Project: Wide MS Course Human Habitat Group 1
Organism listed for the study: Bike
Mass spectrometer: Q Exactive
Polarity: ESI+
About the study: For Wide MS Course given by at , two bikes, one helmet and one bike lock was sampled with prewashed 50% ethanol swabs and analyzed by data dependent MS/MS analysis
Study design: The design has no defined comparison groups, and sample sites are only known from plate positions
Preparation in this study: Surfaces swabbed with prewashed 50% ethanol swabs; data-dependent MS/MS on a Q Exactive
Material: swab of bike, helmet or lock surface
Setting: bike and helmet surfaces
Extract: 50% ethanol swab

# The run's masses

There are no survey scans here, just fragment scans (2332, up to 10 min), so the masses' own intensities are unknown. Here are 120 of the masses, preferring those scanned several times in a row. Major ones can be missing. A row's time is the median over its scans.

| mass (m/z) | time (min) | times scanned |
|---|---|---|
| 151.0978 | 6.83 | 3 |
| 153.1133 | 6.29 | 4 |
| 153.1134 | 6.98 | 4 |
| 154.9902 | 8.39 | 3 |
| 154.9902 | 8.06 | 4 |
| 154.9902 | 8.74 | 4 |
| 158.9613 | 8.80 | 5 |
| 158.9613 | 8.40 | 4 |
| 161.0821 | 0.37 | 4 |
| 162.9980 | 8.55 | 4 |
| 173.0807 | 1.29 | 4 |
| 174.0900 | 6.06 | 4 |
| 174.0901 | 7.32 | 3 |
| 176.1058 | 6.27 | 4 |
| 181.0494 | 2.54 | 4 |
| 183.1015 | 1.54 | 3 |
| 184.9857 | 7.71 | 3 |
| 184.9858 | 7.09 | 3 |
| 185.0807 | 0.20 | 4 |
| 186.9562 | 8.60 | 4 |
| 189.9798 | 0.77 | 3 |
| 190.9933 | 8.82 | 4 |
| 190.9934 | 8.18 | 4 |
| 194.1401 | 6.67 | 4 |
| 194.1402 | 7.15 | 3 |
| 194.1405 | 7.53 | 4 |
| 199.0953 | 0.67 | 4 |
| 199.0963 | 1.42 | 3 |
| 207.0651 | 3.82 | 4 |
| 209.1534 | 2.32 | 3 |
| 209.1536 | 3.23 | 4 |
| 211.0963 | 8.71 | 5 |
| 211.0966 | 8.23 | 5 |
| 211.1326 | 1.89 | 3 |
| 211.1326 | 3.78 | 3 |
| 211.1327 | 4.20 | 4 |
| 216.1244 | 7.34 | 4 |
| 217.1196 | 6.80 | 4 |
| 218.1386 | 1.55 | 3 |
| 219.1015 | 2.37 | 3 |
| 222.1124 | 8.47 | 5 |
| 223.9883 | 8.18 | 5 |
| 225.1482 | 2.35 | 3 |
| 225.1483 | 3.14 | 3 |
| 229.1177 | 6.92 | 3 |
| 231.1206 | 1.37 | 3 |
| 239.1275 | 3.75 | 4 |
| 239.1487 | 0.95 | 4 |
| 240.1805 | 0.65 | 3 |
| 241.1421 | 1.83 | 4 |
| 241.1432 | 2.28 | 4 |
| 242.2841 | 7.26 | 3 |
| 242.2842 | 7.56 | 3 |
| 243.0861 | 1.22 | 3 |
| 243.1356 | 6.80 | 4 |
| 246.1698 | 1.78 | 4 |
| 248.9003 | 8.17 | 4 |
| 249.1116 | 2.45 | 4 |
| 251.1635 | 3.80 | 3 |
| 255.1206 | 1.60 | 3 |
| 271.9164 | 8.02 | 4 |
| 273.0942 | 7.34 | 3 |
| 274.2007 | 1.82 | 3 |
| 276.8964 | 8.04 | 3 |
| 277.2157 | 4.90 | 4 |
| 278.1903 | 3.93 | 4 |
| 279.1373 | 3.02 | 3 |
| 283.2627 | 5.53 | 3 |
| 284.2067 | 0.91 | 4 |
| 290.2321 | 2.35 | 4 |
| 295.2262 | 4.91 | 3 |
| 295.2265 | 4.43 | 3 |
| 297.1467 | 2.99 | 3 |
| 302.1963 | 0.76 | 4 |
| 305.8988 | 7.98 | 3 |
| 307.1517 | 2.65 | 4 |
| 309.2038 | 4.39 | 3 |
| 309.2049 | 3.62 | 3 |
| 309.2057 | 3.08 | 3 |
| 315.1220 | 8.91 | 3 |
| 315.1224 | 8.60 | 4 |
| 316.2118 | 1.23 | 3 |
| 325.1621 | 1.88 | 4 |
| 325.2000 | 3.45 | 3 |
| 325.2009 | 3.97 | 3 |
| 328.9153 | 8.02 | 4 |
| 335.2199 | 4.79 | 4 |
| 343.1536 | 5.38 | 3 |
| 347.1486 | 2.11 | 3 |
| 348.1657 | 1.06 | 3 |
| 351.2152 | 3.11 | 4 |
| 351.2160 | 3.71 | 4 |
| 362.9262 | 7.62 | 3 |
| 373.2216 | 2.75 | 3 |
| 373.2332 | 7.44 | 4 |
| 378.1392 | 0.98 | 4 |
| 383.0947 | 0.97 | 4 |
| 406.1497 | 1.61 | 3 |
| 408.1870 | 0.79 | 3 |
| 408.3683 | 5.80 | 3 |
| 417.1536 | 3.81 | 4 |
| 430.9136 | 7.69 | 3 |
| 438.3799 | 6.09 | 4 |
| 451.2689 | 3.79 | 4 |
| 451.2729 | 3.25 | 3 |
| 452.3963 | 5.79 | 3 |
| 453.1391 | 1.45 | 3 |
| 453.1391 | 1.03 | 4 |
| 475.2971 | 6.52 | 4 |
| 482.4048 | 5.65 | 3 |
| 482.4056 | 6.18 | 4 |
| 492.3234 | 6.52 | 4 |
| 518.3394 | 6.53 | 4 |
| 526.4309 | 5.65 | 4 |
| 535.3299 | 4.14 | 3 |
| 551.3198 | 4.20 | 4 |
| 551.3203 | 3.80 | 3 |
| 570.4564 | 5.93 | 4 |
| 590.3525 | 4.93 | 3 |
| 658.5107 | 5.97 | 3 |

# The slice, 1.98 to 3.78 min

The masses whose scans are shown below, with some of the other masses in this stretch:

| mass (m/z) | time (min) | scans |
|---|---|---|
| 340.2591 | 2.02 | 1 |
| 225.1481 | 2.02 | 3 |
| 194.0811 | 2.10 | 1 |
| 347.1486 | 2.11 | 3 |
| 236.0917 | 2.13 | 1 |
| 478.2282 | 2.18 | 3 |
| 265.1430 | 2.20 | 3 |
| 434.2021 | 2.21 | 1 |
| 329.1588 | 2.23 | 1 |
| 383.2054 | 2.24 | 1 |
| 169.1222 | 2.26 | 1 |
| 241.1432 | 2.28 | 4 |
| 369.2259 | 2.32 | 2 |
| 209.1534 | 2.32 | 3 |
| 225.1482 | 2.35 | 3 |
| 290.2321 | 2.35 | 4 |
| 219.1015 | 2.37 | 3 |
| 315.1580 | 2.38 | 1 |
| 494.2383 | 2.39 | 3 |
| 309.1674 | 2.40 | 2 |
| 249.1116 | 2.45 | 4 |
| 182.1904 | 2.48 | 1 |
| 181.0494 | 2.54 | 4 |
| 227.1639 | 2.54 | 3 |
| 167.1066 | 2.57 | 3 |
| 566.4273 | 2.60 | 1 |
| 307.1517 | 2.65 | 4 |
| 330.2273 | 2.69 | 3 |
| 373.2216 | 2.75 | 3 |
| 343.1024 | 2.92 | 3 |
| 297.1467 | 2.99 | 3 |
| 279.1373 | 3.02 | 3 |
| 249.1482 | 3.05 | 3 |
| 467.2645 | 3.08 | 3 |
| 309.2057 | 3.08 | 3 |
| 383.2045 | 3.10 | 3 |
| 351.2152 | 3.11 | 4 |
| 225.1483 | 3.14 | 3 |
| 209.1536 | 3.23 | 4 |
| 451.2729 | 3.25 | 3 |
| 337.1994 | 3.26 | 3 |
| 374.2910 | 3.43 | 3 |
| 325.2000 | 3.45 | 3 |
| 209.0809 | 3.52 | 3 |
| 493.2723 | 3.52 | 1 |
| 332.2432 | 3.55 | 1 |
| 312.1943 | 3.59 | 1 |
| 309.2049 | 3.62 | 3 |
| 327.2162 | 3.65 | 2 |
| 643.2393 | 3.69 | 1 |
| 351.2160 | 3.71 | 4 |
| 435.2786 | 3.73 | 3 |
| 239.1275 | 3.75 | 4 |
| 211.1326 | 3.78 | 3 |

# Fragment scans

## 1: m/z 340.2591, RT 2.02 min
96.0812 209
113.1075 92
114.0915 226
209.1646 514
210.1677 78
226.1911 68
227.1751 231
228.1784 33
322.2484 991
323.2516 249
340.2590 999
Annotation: Likely O=C1CCCCCNC(=O)CCCCCNC(=O)CCCCCN1 (C18H33N3O3, [M+H]+). Confidence 0.74.
Chance of each structure for C18H33N3O3 [M+H]+:
O=C1CCCCCNC(=O)CCCCCNC(=O)CCCCCN1 0.74
none of these 0.26
Fragment ions:
96.0812: C6H10N+
113.1075: C6H13N2+
114.0915: C6H12NO+
209.1646: C12H21N2O+
226.1911: C12H24N3O+
227.1751: C12H23N2O2+
322.2484: C18H32N3O2+
340.2590: C18H34N3O3+ (precursor)

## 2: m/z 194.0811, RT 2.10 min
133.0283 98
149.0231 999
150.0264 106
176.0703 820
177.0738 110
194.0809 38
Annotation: [M+H]+ of C10H11NO3; best candidate, uncertain: 2-(dimethylcarbamoyl)benzoic acid, CN(C)C(=O)c1ccccc1C(=O)O. Confidence 0.57.
Chance of each structure for C10H11NO3 [M+H]+:
2-(dimethylcarbamoyl)benzoic acid, CN(C)C(=O)c1ccccc1C(=O)O 0.57
none of these 0.43
Fragment ions:
133.0283: C8H5O2+
149.0231: C8H5O3+
176.0703: C10H10NO2+
194.0809: C10H12NO3+ (precursor)

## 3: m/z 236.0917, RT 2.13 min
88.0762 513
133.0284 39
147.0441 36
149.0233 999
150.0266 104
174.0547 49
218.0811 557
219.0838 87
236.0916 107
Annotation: [M+H]+ of C12H13NO4; best candidate, uncertain: 2-(morpholine-4-carbonyl)benzoic acid, O=C(O)c1ccccc1C(=O)N1CCOCC1. Confidence 0.67.
Chance of each structure for C12H13NO4 [M+H]+:
2-(morpholine-4-carbonyl)benzoic acid, O=C(O)c1ccccc1C(=O)N1CCOCC1 0.67
none of these 0.33
Fragment ions:
88.0762: C4H10NO+
149.0233: C8H5O3+
174.0547: C10H8NO2+
218.0811: C12H12NO3+
236.0916: C12H14NO4+ (precursor)

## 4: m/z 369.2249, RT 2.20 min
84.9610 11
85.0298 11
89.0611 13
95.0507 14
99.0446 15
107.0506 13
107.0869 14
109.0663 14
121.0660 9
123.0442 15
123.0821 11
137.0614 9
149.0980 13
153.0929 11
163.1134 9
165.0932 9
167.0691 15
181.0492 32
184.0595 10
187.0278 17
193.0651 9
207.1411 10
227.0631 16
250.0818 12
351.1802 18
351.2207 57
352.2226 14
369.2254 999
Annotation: Tentative composition C18H34NaO6+. This spectrum alone may not be enough to confirm it.

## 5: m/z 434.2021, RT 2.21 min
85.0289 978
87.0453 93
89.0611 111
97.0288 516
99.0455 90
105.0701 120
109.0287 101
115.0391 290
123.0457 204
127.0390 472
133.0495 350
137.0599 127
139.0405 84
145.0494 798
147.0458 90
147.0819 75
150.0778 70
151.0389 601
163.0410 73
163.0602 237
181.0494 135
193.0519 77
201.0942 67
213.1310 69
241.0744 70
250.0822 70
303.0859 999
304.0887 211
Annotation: [M+NH4]+ of C19H28O10; a weak lead is OCC1OC(OC2C(O)COC(OCCc3ccccc3)C2O)C(O)C(O)C1O or something close to it. Confidence 0.52.
Fragment ions:
85.0289: C4H5O2+
97.0288: C5H5O2+
105.0701: C8H9+
109.0287: C6H5O2+
115.0391: C5H7O3+
127.0390: C6H7O3+
133.0495: C5H9O4+
137.0599: C8H9O2+
145.0494: C6H9O4+
151.0389: C8H7O3+
163.0602: C6H11O5+
181.0494: C9H9O4+
303.0859: C16H15O6+

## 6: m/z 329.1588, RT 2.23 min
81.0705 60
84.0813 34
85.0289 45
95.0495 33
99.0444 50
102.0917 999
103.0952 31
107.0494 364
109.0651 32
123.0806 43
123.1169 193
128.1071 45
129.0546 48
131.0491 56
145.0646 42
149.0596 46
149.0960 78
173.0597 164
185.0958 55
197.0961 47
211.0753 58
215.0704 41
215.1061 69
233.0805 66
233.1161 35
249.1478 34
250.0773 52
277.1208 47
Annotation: Tentative composition C16H25O7+. Another ion of the same compound would help confirm this. Some main peaks are unassigned, so the spectrum may be mixed.

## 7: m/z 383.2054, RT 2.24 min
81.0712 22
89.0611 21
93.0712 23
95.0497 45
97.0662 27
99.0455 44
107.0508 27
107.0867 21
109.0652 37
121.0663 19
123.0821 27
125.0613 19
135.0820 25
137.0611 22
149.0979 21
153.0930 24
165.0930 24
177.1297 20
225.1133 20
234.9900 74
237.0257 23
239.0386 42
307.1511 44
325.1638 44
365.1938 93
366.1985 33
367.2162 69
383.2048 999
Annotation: Tentative composition C20H31O7+. A better scan would help confirm this.

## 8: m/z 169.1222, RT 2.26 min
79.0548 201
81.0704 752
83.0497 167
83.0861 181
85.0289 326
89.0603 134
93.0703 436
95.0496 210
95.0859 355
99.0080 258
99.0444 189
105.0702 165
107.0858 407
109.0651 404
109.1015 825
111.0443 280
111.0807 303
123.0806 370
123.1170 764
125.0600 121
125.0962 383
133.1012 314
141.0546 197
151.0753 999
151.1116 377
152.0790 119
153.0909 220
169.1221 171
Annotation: Composition C10H17O2+; not identified further. Confidence 1.00.
Fragment ions:
79.0548: C6H7+
81.0704: C6H9+
83.0497: C5H7O+
83.0861: C6H11+
85.0289: C4H5O2+
93.0703: C7H9+
95.0496: C6H7O+
95.0859: C7H11+
99.0444: C5H7O2+
105.0702: C8H9+
107.0858: C8H11+
109.0651: C7H9O+
109.1015: C8H13+
111.0443: C6H7O2+
111.0807: C7H11O+
123.1170: C9H15+
125.0600: C7H9O2+
151.1116: C10H15O+
169.1221: C10H17O2+ (precursor)

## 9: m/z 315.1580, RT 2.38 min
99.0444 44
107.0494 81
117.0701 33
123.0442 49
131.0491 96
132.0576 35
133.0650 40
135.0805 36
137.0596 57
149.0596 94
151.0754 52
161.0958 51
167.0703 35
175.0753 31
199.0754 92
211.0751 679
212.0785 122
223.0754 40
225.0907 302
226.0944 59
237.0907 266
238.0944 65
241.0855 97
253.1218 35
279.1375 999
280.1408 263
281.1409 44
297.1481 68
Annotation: [M+H]+ of C19H22O4; a weak lead is Oc1ccc2cc1Oc1ccc(cc1)CCC(O)CC(O)CC2 or something close to it. Confidence 0.51.
Chance of each structure for C19H22O4 [M+H]+:
Oc1ccc2cc1Oc1ccc(cc1)CCC(O)CC(O)CC2 0.30
Oc1ccc2cc1Oc1ccc(cc1)CCCCC(O)C(O)C2 (in silico) 0.04
Oc1ccc2cc1Oc1ccc(cc1)C(O)CCCC(O)CC2 0.04
Oc1ccc2cc1Oc1ccc(cc1)C(O)CC(O)CCCC2 0.03
none of these 0.59
Fragment ions:
99.0444: C5H7O2+
107.0494: C7H7O+
123.0442: C7H7O2+
131.0491: C9H7O+
137.0596: C8H9O2+
149.0596: C9H9O2+
151.0754: C9H11O2+
161.0958: C11H13O+
199.0754: C13H11O2+
211.0751: C14H11O2+
225.0907: C15H13O2+
237.0907: C16H13O2+
241.0855: C15H13O3+
279.1375: C19H19O2+
297.1481: C19H21O3+

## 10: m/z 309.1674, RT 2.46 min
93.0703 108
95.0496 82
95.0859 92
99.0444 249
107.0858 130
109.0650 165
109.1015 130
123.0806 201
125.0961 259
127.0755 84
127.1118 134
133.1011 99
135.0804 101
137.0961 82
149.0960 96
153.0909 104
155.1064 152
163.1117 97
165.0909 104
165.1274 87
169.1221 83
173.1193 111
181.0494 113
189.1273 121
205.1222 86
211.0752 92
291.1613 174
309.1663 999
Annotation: Tentative composition C15H26NaO5+. May be an in-source fragment. Confidence 0.51.
Fragment ions:
93.0703: C7H9+
95.0496: C6H7O+
95.0859: C7H11+
99.0444: C5H7O2+
107.0858: C8H11+
109.0650: C7H9O+
109.1015: C8H13+
127.0755: C7H11O2+
127.1118: C8H15O+
137.0961: C9H13O+
155.1064: C9H15O2+
163.1117: C11H15O+
165.0909: C10H13O2+
165.1274: C11H17O+
169.1221: C10H17O2+
189.1273: C13H17O+
205.1222: C13H17O2+
309.1663: C15H26NaO5+ (precursor)

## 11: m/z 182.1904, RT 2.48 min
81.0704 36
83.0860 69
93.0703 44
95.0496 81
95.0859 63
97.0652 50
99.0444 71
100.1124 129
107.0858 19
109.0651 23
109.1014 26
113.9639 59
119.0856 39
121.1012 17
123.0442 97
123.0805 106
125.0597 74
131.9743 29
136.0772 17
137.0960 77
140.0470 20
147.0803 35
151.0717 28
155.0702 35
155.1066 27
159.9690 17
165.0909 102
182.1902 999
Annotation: Composition C12H24N+; not identified further.

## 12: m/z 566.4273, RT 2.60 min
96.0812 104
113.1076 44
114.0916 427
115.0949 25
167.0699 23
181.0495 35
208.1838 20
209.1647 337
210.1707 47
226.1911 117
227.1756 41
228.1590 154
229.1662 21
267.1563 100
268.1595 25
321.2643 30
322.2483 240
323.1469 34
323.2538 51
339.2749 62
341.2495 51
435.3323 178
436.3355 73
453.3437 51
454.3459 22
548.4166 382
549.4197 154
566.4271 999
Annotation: [M+H]+ of C30H55N5O5; best candidate, uncertain: O=C1CCCCCNC(=O)CCCCCNC(=O)CCCCCNC(=O)CCCCCNC(=O)CCCCCN1. Confidence 0.56.
Chance of each structure for C30H55N5O5 [M+H]+:
O=C1CCCCCNC(=O)CCCCCNC(=O)CCCCCNC(=O)CCCCCNC(=O)CCCCCN1 0.56
none of these 0.44
Fragment ions:
96.0812: C6H10N+
113.1076: C6H13N2+
114.0916: C6H12NO+
167.0699: C9H11O3+
181.0495: C9H9O4+
209.1647: C12H21N2O+
226.1911: C12H24N3O+
227.1756: C12H23N2O2+
228.1590: C12H22NO3+
229.1662: C10H21N4O2+
322.2483: C18H32N3O2+
339.2749: C18H35N4O2+
435.3323: C24H43N4O3+
453.3437: C24H45N4O4+
548.4166: C30H54N5O4+
566.4271: C30H56N5O5+ (precursor)

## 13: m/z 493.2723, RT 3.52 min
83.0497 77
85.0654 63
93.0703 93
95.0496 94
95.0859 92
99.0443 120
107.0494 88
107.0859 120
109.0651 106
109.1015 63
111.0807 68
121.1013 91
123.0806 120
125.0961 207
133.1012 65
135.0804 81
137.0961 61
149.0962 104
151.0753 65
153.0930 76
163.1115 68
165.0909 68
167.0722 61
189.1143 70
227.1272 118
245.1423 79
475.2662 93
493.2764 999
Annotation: Small ions: 137.0961 C9H13O+, 111.0807 C7H11O+, 109.1015 C8H13+, 109.0651 C7H9O+, 107.0859 C8H11+, 107.0494 C7H7O+, 99.0443 C5H7O2+, 95.0859 C7H11+, 95.0496 C6H7O+, 93.0703 C7H9+, 85.0654 C5H9O+, 83.0497 C5H7O+.

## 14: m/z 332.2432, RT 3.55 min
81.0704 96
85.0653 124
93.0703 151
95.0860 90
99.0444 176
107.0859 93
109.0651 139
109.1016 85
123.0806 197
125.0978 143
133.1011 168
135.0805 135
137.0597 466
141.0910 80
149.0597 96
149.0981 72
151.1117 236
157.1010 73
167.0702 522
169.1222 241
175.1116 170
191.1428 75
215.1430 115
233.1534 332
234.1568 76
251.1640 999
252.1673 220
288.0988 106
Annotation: C17H34NO5+; most likely C17H30O5 as [M+NH4]+. No structure assigned. Confidence 0.80.
Fragment ions:
81.0704: C6H9+
85.0653: C5H9O+
93.0703: C7H9+
95.0860: C7H11+
99.0444: C5H7O2+
107.0859: C8H11+
109.0651: C7H9O+
109.1016: C8H13+
137.0597: C8H9O2+
141.0910: C8H13O2+
149.0597: C9H9O2+
151.1117: C10H15O+
157.1010: C12H13+
167.0702: C9H11O3+
169.1222: C10H17O2+
175.1116: C12H15O+
215.1430: C15H19O+
233.1534: C15H21O2+
251.1640: C15H23O3+

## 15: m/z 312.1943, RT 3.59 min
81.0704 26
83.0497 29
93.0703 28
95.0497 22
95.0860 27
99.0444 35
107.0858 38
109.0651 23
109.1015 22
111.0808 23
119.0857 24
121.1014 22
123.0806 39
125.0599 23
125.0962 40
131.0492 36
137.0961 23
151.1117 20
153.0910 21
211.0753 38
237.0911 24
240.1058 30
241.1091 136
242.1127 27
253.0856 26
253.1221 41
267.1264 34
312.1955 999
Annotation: Neutral losses: C3H9N to 253.1221. Small ions: 151.1117 C10H15O+, 137.0961 C9H13O+, 125.0599 C7H9O2+, 119.0857 C9H11+, 111.0808 C7H11O+, 109.1015 C8H13+, 109.0651 C7H9O+, 107.0858 C8H11+, 99.0444 C5H7O2+, 95.0860 C7H11+, 95.0497 C6H7O+, 93.0703 C7H9+, 83.0497 C5H7O+, 81.0704 C6H9+. Formula candidates: C20H26NO2+ 0.38.

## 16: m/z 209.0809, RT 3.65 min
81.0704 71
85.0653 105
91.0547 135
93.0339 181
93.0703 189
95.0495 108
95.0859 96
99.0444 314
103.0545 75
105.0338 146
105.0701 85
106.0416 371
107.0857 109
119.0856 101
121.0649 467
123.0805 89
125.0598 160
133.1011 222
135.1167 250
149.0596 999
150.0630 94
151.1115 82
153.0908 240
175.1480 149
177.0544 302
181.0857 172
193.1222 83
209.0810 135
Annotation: Composition C11H13O4+; not identified further. Confidence 1.00.
Fragment ions:
81.0704: C6H9+
85.0653: C5H9O+
91.0547: C7H7+
93.0339: C6H5O+
93.0703: C7H9+
95.0495: C6H7O+
95.0859: C7H11+
99.0444: C5H7O2+
103.0545: C8H7+
105.0338: C7H5O+
105.0701: C8H9+
106.0416: C7H6O+•
107.0857: C8H11+
119.0856: C9H11+
121.0649: C8H9O+
125.0598: C7H9O2+
149.0596: C9H9O2+
177.0544: C10H9O3+
181.0857: C10H13O3+
209.0810: C11H13O4+ (precursor)

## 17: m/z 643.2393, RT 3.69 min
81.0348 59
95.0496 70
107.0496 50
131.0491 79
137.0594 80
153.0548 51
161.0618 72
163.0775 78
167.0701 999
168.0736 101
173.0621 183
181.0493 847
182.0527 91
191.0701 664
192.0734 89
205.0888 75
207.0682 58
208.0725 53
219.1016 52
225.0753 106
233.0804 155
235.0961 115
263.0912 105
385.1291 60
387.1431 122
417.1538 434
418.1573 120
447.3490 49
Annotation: C33H39O13+; most likely C33H38O13 as [M+H]+. No structure assigned. Confidence 0.90.
Fragment ions:
95.0496: C6H7O+
107.0496: C7H7O+
131.0491: C9H7O+
137.0594: C8H9O2+
153.0548: C8H9O3+
167.0701: C9H11O3+
181.0493: C9H9O4+
191.0701: C11H11O3+
219.1016: C13H15O3+
225.0753: C11H13O5+
233.0804: C13H13O4+
235.0961: C13H15O4+
263.0912: C14H15O5+
385.1291: C21H21O7+
387.1431: C21H23O7+
417.1538: C22H25O8+

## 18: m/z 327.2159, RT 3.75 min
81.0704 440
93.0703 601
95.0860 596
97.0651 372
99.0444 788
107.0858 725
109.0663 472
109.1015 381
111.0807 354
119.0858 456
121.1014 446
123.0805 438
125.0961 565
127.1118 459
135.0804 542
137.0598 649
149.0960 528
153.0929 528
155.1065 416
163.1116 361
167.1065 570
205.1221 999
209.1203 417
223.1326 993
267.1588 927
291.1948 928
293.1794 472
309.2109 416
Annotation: Composition C18H31O5+; not identified further. Confidence 0.96.
Fragment ions:
81.0704: C6H9+
93.0703: C7H9+
95.0860: C7H11+
97.0651: C6H9O+
99.0444: C5H7O2+
107.0858: C8H11+
109.1015: C8H13+
111.0807: C7H11O+
119.0858: C9H11+
127.1118: C8H15O+
137.0598: C8H9O2+
155.1065: C9H15O2+
163.1116: C11H15O+
167.1065: C10H15O2+
223.1326: C13H19O3+
267.1588: C15H23O4+
291.1948: C18H27O3+

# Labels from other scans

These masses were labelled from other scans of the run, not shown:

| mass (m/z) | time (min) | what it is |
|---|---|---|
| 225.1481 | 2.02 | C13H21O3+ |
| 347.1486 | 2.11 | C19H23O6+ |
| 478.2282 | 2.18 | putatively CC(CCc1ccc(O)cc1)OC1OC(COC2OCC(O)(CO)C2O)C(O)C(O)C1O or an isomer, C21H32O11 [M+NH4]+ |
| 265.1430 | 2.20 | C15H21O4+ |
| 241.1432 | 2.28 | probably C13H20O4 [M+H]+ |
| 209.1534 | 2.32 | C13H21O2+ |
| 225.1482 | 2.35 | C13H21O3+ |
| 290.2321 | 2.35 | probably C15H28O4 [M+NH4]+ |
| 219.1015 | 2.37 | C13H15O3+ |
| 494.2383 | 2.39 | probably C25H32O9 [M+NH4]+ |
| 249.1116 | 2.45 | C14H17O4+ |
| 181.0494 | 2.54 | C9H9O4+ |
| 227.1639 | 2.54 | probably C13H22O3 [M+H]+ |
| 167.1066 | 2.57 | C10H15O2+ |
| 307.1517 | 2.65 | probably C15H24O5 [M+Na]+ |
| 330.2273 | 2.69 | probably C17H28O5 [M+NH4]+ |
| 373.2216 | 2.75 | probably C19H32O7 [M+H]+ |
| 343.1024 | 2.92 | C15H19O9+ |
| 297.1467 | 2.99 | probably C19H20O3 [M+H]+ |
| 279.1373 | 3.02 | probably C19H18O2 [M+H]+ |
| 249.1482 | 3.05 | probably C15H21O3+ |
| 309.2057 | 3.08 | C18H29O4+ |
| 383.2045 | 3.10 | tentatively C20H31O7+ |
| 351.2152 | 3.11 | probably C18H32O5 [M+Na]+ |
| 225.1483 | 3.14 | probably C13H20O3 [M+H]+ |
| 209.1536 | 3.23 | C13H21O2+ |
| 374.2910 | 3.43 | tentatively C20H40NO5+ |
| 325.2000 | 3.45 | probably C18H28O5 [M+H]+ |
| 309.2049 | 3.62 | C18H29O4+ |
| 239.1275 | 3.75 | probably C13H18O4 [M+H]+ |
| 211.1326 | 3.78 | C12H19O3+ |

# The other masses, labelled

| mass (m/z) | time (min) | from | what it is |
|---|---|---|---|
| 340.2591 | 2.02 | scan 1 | likely O=C1CCCCCNC(=O)CCCCCNC(=O)CCCCCN1, C18H33N3O3 [M+H]+, usually a lab contaminant |
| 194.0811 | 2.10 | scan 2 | tentatively 2-(dimethylcarbamoyl)benzoic acid, C10H11NO3 [M+H]+, usually a lab contaminant |
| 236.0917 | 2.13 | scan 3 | tentatively 2-(morpholine-4-carbonyl)benzoic acid, C12H13NO4 [M+H]+ |
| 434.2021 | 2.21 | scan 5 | tentatively OCC1OC(OC2C(O)COC(OCCc3ccccc3)C2O)C(O)C(O)C1O or an isomer, C19H28O10 [M+NH4]+ |
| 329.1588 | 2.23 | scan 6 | tentatively C16H25O7+ (the spectrum may be mixed) |
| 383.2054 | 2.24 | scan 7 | tentatively C20H31O7+ |
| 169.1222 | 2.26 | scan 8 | C10H17O2+ |
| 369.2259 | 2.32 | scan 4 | tentatively C18H34NaO6+ |
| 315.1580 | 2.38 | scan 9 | tentatively Oc1ccc2cc1Oc1ccc(cc1)CCC(O)CC(O)CC2 or an isomer, C19H22O4 [M+H]+ |
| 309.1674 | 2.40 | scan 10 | tentatively C15H26NaO5+ |
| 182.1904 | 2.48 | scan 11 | probably C12H24N+ |
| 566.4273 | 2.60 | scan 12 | tentatively O=C1CCCCCNC(=O)CCCCCNC(=O)CCCCCNC(=O)CCCCCNC(=O)CCCCCN1, C30H55N5O5 [M+H]+, usually a lab contaminant |
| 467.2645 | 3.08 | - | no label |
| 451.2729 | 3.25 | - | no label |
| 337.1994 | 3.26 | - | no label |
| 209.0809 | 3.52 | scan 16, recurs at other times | C11H13O4+ (perhaps background, or a peak's tail) |
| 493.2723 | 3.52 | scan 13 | no label |
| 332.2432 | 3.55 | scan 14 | probably C17H30O5 [M+NH4]+ |
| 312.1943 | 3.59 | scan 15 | no label |
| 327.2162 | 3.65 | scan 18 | C18H31O5+ |
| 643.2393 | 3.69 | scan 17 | probably C33H38O13 [M+H]+ |
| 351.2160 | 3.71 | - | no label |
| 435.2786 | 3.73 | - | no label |